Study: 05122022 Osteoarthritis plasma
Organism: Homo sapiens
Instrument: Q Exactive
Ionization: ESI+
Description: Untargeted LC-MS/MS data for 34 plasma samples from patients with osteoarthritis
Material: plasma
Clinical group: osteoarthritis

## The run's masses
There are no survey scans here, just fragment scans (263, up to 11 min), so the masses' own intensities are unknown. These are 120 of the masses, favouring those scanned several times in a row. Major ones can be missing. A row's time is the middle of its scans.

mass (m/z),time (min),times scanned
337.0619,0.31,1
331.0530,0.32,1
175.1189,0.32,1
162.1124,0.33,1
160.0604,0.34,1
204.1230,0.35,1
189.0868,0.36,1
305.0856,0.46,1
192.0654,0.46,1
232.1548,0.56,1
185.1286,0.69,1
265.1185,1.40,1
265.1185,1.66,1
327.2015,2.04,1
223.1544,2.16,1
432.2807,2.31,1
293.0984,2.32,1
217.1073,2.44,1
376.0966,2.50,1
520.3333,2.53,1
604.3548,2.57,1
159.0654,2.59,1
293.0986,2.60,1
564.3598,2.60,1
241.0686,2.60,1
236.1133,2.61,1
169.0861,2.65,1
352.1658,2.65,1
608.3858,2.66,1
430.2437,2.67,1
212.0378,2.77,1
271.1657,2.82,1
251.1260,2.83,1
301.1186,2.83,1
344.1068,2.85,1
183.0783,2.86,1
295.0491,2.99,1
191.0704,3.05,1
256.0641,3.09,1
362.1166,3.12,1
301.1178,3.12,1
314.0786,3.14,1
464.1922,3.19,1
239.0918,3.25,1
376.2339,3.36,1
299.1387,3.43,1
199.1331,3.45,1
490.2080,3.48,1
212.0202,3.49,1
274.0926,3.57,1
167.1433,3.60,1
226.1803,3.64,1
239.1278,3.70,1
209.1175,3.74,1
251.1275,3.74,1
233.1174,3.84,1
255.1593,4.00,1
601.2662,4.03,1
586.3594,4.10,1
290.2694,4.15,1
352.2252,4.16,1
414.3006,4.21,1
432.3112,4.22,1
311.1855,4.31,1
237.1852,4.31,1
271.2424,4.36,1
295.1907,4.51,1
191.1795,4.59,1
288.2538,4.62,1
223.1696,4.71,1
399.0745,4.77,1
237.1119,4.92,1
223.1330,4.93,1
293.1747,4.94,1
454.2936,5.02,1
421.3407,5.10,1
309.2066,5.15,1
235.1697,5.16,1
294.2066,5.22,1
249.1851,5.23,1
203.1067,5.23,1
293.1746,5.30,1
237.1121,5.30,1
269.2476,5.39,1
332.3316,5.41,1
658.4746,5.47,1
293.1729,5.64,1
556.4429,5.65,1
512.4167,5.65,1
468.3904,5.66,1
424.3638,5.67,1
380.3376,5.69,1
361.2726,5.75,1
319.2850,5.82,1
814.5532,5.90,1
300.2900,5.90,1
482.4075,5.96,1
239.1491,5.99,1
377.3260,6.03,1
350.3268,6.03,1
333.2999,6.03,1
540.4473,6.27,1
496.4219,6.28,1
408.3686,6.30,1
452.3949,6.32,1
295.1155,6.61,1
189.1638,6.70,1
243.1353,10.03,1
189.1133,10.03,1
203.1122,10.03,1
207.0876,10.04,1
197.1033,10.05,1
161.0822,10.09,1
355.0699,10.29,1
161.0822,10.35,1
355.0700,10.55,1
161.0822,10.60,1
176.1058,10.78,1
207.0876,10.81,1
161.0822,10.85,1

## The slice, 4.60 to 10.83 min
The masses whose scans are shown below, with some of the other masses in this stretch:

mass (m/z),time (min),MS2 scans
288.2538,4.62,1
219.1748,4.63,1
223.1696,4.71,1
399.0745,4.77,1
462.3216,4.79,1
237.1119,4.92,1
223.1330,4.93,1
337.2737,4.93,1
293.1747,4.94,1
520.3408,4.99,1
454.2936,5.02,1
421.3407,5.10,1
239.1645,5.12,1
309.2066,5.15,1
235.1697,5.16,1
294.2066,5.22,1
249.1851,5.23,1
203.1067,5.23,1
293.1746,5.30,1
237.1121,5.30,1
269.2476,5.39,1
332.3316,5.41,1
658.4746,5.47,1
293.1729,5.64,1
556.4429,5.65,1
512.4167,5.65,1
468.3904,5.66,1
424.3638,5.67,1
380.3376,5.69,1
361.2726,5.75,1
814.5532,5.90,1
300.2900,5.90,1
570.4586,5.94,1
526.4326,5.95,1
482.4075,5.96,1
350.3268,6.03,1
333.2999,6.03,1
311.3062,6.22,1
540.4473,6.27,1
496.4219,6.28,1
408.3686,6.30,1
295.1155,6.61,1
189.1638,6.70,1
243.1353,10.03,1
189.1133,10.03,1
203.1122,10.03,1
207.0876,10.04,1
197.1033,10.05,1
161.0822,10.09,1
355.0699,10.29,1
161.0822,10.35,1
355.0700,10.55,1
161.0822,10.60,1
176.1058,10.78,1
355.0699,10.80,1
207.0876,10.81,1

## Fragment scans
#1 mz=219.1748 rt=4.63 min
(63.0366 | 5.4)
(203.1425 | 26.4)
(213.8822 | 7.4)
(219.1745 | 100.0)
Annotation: The ion is C15H23O+. (p = 0.97).
Peak formulas, by exact mass: 219.1745 C15H23O+ precursor | 203.1425 C14H19O+ (CH4 lost)

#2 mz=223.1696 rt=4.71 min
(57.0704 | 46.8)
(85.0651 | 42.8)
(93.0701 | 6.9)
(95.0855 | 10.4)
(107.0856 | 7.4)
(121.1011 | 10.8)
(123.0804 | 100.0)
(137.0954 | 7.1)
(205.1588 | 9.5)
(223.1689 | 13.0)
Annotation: The ion is C14H23O2+. (p = 1.00).
Peak formulas, by exact mass: 223.1689 C14H23O2+ precursor | 205.1588 C14H21O+ (H2O lost) | 137.0954 C9H13O+ (C5H10O lost) | 123.0804 C8H11O+ | 121.1011 C9H13+ | 107.0856 C8H11+ | 95.0855 C7H11+ | 93.0701 C7H9+ | 85.0651 C5H9O+ | 57.0704 C4H9+

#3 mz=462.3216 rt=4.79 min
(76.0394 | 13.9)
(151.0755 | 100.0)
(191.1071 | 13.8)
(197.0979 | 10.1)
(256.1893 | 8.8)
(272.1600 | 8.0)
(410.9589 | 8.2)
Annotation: Ion C27H44NO5+, likely [M+H]+ of C27H43NO5; structure open. (p = 0.94).
Ranked candidates for C27H43NO5 [M+H]+: Cc1c(O)cc2c(c1C)OC(C)(CCCC(C)CCCC(C)CCC(=O)NCC(=O)O)CC2 (in silico) 20% | not listed 80%
Peak formulas, by exact mass: 191.1071 C12H15O2+ | 151.0755 C9H11O2+ | 76.0394 C2H6NO2+

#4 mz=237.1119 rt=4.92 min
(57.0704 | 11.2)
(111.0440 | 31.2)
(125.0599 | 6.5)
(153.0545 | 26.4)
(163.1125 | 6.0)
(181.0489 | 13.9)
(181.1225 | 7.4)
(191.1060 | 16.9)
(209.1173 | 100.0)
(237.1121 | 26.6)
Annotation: The ion is C13H17O4+. (p = 0.99).
Peak formulas, by exact mass: 237.1121 C13H17O4+ precursor | 209.1173 C12H17O3+ (CO lost) | 191.1060 C12H15O2+ (CH2O2 lost) | 181.1225 C11H17O2+ (C2O2 lost) | 181.0489 C9H9O4+ (C4H8 lost) | 163.1125 C11H15O+ (C2H2O3 lost) | 153.0545 C8H9O3+ (C5H8O lost) | 125.0599 C7H9O2+ | 111.0440 C6H7O2+ | 57.0704 C4H9+

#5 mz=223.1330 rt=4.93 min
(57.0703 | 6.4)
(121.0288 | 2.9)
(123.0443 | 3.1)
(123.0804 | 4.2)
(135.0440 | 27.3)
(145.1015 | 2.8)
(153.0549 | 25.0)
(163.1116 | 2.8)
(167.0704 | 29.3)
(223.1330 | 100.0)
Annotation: The ion is C13H19O3+. (p = 0.99).
Peak formulas, by exact mass: 223.1330 C13H19O3+ precursor | 167.0704 C9H11O3+ (C4H8 lost) | 163.1116 C11H15O+ (C2H4O2 lost) | 153.0549 C8H9O3+ (C5H10 lost) | 145.1015 C11H13+ (C2H6O3 lost) | 135.0440 C8H7O2+ (C5H12O lost) | 123.0804 C8H11O+ | 123.0443 C7H7O2+ | 121.0288 C7H5O2+ | 57.0703 C4H9+

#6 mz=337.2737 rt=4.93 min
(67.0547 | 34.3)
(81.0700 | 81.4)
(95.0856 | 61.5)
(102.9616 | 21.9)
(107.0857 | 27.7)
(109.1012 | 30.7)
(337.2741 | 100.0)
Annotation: The ion is C21H37O3+. (p = 1.00).
Peak formulas, by exact mass: 337.2741 C21H37O3+ precursor | 109.1012 C8H13+ | 107.0857 C8H11+ | 95.0856 C7H11+ | 81.0700 C6H9+ | 67.0547 C5H7+

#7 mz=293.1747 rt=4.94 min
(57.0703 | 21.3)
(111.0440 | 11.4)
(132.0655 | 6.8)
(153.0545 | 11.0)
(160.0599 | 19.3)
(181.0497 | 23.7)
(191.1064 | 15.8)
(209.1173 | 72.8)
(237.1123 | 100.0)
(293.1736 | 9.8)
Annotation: Ion C17H25O4+, likely [M+H]+ of C17H24O4; structure open. (p = 0.82).
Peak formulas, by exact mass: 293.1736 C17H25O4+ precursor | 237.1123 C13H17O4+ (C4H8 lost) | 209.1173 C12H17O3+ (C5H8O lost) | 191.1064 C12H15O2+ | 181.0497 C9H9O4+ | 153.0545 C8H9O3+ | 111.0440 C6H7O2+ | 57.0703 C4H9+

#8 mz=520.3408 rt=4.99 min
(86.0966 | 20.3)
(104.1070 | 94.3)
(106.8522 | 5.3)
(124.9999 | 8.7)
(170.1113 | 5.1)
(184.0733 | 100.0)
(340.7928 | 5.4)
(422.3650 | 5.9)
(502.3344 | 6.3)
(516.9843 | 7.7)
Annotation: Fragments are those of a lysophosphatidylcholine. Mass fits LPC 18:2, C26H50NO7P, as [M+H]+.
Peak formulas, by exact mass: 184.0733 C5H15NO4P+ | 124.9999 C2H6O4P+ | 104.1070 C5H14NO+ | 86.0966 C5H12N+

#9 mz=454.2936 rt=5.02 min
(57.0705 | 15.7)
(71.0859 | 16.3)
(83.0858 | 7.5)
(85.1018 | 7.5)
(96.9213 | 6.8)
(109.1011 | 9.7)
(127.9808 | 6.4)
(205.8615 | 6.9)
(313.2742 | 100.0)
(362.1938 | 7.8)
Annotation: Lipid: LPE 16:0 (C21H44NO7P, [M+H]+). Branching and the place of the chain on the backbone are not determined.
Peak formulas, by exact mass: 313.2742 C19H37O3+ | 109.1011 C8H13+ | 85.1018 C6H13+ | 83.0858 C6H11+ | 71.0859 C5H11+ | 57.0705 C4H9+

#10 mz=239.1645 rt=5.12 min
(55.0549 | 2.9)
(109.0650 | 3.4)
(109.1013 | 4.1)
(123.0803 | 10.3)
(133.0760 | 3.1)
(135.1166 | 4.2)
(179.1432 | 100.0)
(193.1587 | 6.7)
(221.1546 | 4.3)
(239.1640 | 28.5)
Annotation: The ion is C14H23O3+. (p = 1.00).
Peak formulas, by exact mass: 239.1640 C14H23O3+ precursor | 221.1546 C14H21O2+ (H2O lost) | 193.1587 C13H21O+ (CH2O2 lost) | 179.1432 C12H19O+ (C2H4O2 lost) | 135.1166 C10H15+ | 123.0803 C8H11O+ | 109.1013 C8H13+

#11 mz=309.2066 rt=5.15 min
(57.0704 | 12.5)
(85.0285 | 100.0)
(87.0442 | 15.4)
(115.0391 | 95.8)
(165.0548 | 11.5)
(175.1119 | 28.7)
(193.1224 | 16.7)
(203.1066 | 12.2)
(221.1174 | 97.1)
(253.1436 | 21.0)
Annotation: Ion C18H29O4+, likely [M+H]+ of C18H28O4; structure open. (p = 0.84).
Peak formulas, by exact mass: 253.1436 C14H21O4+ (C4H8 lost) | 221.1174 C13H17O3+ (C5H12O lost) | 193.1224 C12H17O2+ | 175.1119 C12H15O+ | 165.0548 C9H9O3+ | 115.0391 C5H7O3+ | 87.0442 C4H7O2+ | 85.0285 C4H5O2+ | 57.0704 C4H9+

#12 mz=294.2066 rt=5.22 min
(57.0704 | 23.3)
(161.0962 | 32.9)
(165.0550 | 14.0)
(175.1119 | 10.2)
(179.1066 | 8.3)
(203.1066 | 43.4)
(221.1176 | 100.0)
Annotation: The ion is C17H28NO3+. (p = 1.00). Likely class: Benzene and substituted derivatives.
Peak formulas, by exact mass: 221.1176 C13H17O3+ (C4H11N lost) | 179.1066 C11H15O2+ | 175.1119 C12H15O+ | 165.0550 C9H9O3+ | 161.0962 C11H13O+ | 57.0704 C4H9+

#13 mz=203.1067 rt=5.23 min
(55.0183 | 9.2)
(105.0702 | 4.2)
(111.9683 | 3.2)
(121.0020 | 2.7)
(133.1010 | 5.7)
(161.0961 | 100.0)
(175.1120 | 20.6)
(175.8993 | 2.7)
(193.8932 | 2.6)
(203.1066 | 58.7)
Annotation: The ion is C13H15O2+. (p = 1.00).
Peak formulas, by exact mass: 203.1066 C13H15O2+ precursor | 175.1120 C12H15O+ (CO lost) | 161.0961 C11H13O+ (C2H2O lost) | 133.1010 C10H13+ (C3H2O2 lost) | 105.0702 C8H9+ (C5H6O2 lost) | 55.0183 C3H3O+

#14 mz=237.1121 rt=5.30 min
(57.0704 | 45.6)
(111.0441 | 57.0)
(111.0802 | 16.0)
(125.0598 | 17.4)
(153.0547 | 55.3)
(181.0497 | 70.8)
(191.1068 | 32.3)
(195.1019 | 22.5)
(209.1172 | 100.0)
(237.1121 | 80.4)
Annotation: The ion is C13H17O4+. (p = 0.99).
Peak formulas, by exact mass: 237.1121 C13H17O4+ precursor | 209.1172 C12H17O3+ (CO lost) | 195.1019 C11H15O3+ (C2H2O lost) | 191.1068 C12H15O2+ (CH2O2 lost) | 181.0497 C9H9O4+ (C4H8 lost) | 153.0547 C8H9O3+ (C5H8O lost) | 125.0598 C7H9O2+ | 111.0802 C7H11O+ | 111.0441 C6H7O2+ | 57.0704 C4H9+

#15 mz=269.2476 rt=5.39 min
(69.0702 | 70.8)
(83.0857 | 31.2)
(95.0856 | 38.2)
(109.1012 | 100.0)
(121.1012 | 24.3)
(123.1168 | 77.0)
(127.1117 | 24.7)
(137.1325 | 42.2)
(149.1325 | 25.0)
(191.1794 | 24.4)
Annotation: Ion C17H33O2+, likely [M+H]+ of C17H32O2; structure open. (p = 0.86).
Ranked candidates for C17H32O2 [M+H]+: CC(O)CC1C(C)(O)CCC2C(C)(C)CCCC21C 16% | not listed 84%
Peak formulas, by exact mass: 191.1794 C14H23+ | 137.1325 C10H17+ | 127.1117 C8H15O+ | 123.1168 C9H15+ | 121.1012 C9H13+ | 109.1012 C8H13+ | 95.0856 C7H11+ | 83.0857 C6H11+ | 69.0702 C5H9+

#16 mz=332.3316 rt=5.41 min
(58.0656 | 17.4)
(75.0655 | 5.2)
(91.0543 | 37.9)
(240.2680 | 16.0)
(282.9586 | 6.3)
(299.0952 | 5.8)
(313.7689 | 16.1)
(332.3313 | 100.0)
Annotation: Benzyl-dimethyl-tetradecylammonium, CCCCCCCCCCCCCC[N+](C)(C)Cc1ccccc1 or a close isomer (C23H42N, [M]+). (p = 0.92). Likely class: Benzene and substituted derivatives.
Peak formulas, by exact mass: 332.3313 C23H42N+ precursor | 240.2680 C16H34N+ (C7H8 lost) | 91.0543 C7H7+ | 58.0656 C3H8N+

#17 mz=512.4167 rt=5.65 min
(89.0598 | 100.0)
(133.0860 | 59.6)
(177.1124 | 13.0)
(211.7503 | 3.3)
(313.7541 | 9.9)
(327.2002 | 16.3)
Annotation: Ion C26H58NO8+, likely [M+NH4]+ of C26H54O8; structure open. (p = 0.96). Likely class: Organooxygen compounds.
Peak formulas, by exact mass: 327.2002 C14H31O8+ | 177.1124 C8H17O4+ | 133.0860 C6H13O3+ | 89.0598 C4H9O2+

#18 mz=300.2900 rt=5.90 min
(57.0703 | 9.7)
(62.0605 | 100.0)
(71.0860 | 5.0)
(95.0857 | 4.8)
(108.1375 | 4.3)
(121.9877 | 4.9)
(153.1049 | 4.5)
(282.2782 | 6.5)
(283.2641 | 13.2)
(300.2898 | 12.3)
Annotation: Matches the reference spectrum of Palmitoylethanolamide. Formula C18H37NO2, ion [M+H]+, structure CCCCCCCCCCCCCCCC(=O)NCCO. Lipid shorthand: NAE 16:0. The spectrum does not place double bonds or branches. Compound class: Organic acids and derivatives / Carboximidic acids and derivatives.
Peak formulas, by exact mass: 300.2898 C18H38NO2+ precursor | 283.2641 C18H35O2+ (NH3 lost) | 282.2782 C18H36NO+ (H2O lost) | 95.0857 C7H11+ | 71.0860 C5H11+ | 62.0605 C2H8NO+ | 57.0703 C4H9+

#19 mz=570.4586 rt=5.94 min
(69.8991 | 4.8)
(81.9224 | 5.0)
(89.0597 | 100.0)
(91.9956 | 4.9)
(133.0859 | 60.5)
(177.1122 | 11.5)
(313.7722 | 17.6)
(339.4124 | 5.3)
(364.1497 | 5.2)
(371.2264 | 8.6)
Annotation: Ion C29H64NO9+, likely [M+NH4]+ of C29H60O9; structure open. (p = 0.93). Likely class: Organooxygen compounds.
Ranked candidates for C29H60O9 [M+NH4]+: CCCCCCCCCCCC(C)OCCOCCOCCOCCOCCOCCOCCOCCO 26% | CCCCCCCCCCCCCOCCOCCOCCOCCOCCOCCOCCOCCO 14% | CCCCCCCCCCC(CC)OCCOCCOCCOCCOCCOCCOCCOCCO (in silico) 4% | CCCCCCC(CCCCCC)OCCOCCOCCOCCOCCOCCOCCOCCO (in silico) 3% | not listed 53%
Peak formulas, by exact mass: 371.2264 C16H35O9+ | 177.1122 C8H17O4+ | 133.0859 C6H13O3+ | 89.0597 C4H9O2+

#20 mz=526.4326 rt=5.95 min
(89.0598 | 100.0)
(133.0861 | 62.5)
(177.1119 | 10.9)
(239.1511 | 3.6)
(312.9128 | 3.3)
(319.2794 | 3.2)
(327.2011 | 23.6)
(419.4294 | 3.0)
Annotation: Ion C27H60NO8+, likely [M+NH4]+ of C27H56O8; structure open. (p = 0.98). Likely class: Organooxygen compounds.
Ranked candidates for C27H56O8 [M+NH4]+: CCCCCCCCCCCCCOCCOCCOCCOCCOCCOCCOCCO 19% | CCCCCCCCCCCC(C)OCCOCCOCCOCCOCCOCCOCCO (in silico) 10% | not listed 71%
Peak formulas, by exact mass: 327.2011 C14H31O8+

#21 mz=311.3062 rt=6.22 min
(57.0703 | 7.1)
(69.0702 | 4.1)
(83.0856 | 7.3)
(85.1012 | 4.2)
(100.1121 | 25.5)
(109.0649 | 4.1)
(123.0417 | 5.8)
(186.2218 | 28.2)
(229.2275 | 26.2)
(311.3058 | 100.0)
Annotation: [M+H]+ of C19H38N2O; probably 1-cyclohexyl-3-dodecylurea, CCCCCCCCCCCCNC(=O)NC1CCCCC1 or a near isomer. (p = 0.77). Likely class: Organic carbonic acids and derivatives.
Peak formulas, by exact mass: 311.3058 C19H39N2O+ precursor | 229.2275 C13H29N2O+ (C6H10 lost) | 186.2218 C12H28N+ | 109.0649 C7H9O+ | 100.1121 C6H14N+ | 85.1012 C6H13+ | 83.0856 C6H11+ | 69.0702 C5H9+ | 57.0703 C4H9+

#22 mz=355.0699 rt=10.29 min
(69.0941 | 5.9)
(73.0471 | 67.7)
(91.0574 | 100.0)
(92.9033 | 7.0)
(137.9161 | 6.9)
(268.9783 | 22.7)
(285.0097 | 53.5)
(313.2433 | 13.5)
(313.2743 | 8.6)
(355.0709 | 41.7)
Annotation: Likely siloxane background ion. (p = 0.95)

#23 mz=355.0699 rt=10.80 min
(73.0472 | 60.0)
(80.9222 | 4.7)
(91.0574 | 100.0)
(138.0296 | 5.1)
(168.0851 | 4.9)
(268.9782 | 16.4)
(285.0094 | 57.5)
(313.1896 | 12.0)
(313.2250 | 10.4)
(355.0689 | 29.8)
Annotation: Likely siloxane background ion. (p = 0.95)

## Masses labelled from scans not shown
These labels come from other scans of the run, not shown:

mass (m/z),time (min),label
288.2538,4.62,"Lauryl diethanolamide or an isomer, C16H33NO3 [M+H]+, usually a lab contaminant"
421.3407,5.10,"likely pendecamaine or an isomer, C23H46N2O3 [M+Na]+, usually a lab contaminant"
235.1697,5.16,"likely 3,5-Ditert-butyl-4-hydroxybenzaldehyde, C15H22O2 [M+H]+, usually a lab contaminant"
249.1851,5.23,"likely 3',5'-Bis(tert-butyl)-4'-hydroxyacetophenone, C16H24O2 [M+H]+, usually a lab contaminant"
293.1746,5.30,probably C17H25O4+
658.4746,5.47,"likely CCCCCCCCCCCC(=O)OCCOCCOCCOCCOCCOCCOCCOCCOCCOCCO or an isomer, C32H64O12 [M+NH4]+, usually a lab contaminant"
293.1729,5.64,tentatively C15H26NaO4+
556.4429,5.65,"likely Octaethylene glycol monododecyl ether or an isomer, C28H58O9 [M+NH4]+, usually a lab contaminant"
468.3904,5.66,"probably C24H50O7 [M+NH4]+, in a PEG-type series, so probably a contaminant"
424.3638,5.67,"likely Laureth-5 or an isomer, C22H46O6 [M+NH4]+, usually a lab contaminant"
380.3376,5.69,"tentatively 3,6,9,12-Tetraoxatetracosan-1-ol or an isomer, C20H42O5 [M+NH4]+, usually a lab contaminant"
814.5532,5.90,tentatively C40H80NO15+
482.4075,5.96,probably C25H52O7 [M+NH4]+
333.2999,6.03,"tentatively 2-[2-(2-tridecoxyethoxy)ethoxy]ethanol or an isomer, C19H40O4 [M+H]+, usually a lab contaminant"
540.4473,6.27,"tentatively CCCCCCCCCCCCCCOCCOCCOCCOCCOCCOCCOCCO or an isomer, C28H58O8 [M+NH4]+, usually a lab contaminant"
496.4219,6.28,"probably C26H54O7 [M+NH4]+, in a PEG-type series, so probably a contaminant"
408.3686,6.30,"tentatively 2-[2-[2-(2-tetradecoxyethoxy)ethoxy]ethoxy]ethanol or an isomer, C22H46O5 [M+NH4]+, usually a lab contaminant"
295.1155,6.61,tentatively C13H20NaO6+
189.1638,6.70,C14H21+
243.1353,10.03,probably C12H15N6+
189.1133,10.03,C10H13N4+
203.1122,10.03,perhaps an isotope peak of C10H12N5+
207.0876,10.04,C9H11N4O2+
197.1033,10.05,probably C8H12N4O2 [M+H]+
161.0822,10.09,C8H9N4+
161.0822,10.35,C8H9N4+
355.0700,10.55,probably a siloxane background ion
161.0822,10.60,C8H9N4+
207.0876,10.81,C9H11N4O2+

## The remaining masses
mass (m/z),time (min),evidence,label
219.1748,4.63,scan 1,C15H23O+
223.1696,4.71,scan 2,C14H23O2+
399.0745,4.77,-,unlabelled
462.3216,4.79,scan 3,probably C27H43NO5 [M+H]+
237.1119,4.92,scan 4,C13H17O4+
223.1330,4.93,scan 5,C13H19O3+
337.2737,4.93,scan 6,C21H37O3+
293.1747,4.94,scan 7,probably C17H24O4 [M+H]+
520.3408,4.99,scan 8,"LPC 18:2, C26H50NO7P [M+H]+"
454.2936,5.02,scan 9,"LPE 16:0, C21H44NO7P [M+H]+"
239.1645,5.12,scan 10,C14H23O3+
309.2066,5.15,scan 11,probably C18H28O4 [M+H]+
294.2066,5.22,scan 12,C17H28NO3+
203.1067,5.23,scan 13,C13H15O2+
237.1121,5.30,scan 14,C13H17O4+
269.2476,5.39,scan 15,probably C17H32O2 [M+H]+
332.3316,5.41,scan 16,"Benzyl-dimethyl-tetradecylammonium or an isomer, C23H42N [M]+, usually a lab contaminant"
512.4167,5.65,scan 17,"probably C26H54O8 [M+NH4]+, in a PEG-type series, so probably a contaminant"
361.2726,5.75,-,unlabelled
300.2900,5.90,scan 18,"putatively Palmitoylethanolamide or an isomer, C18H37NO2 [M+H]+"
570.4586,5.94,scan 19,probably C29H60O9 [M+NH4]+
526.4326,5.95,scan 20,probably C27H56O8 [M+NH4]+
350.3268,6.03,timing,"probably [M+NH4]+ of the molecule that gives 333.2999 (tentatively 2-[2-(2-tridecoxyethoxy)ethoxy]ethanol or an isomer), usually a lab contaminant"
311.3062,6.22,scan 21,"likely 1-cyclohexyl-3-dodecylurea or an isomer, C19H38N2O [M+H]+, usually a lab contaminant"
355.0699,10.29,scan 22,probably a siloxane background ion
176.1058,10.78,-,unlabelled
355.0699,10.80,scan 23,probably a siloxane background ion

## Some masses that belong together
- At 6.03 min, 2 masses probably come from one molecule, tentatively 2-[2-(2-tridecoxyethoxy)ethoxy]ethanol or an isomer (C19H40O4), usually a lab contaminant: 333.2999 [M+H]+ and 350.3268 [M+NH4]+.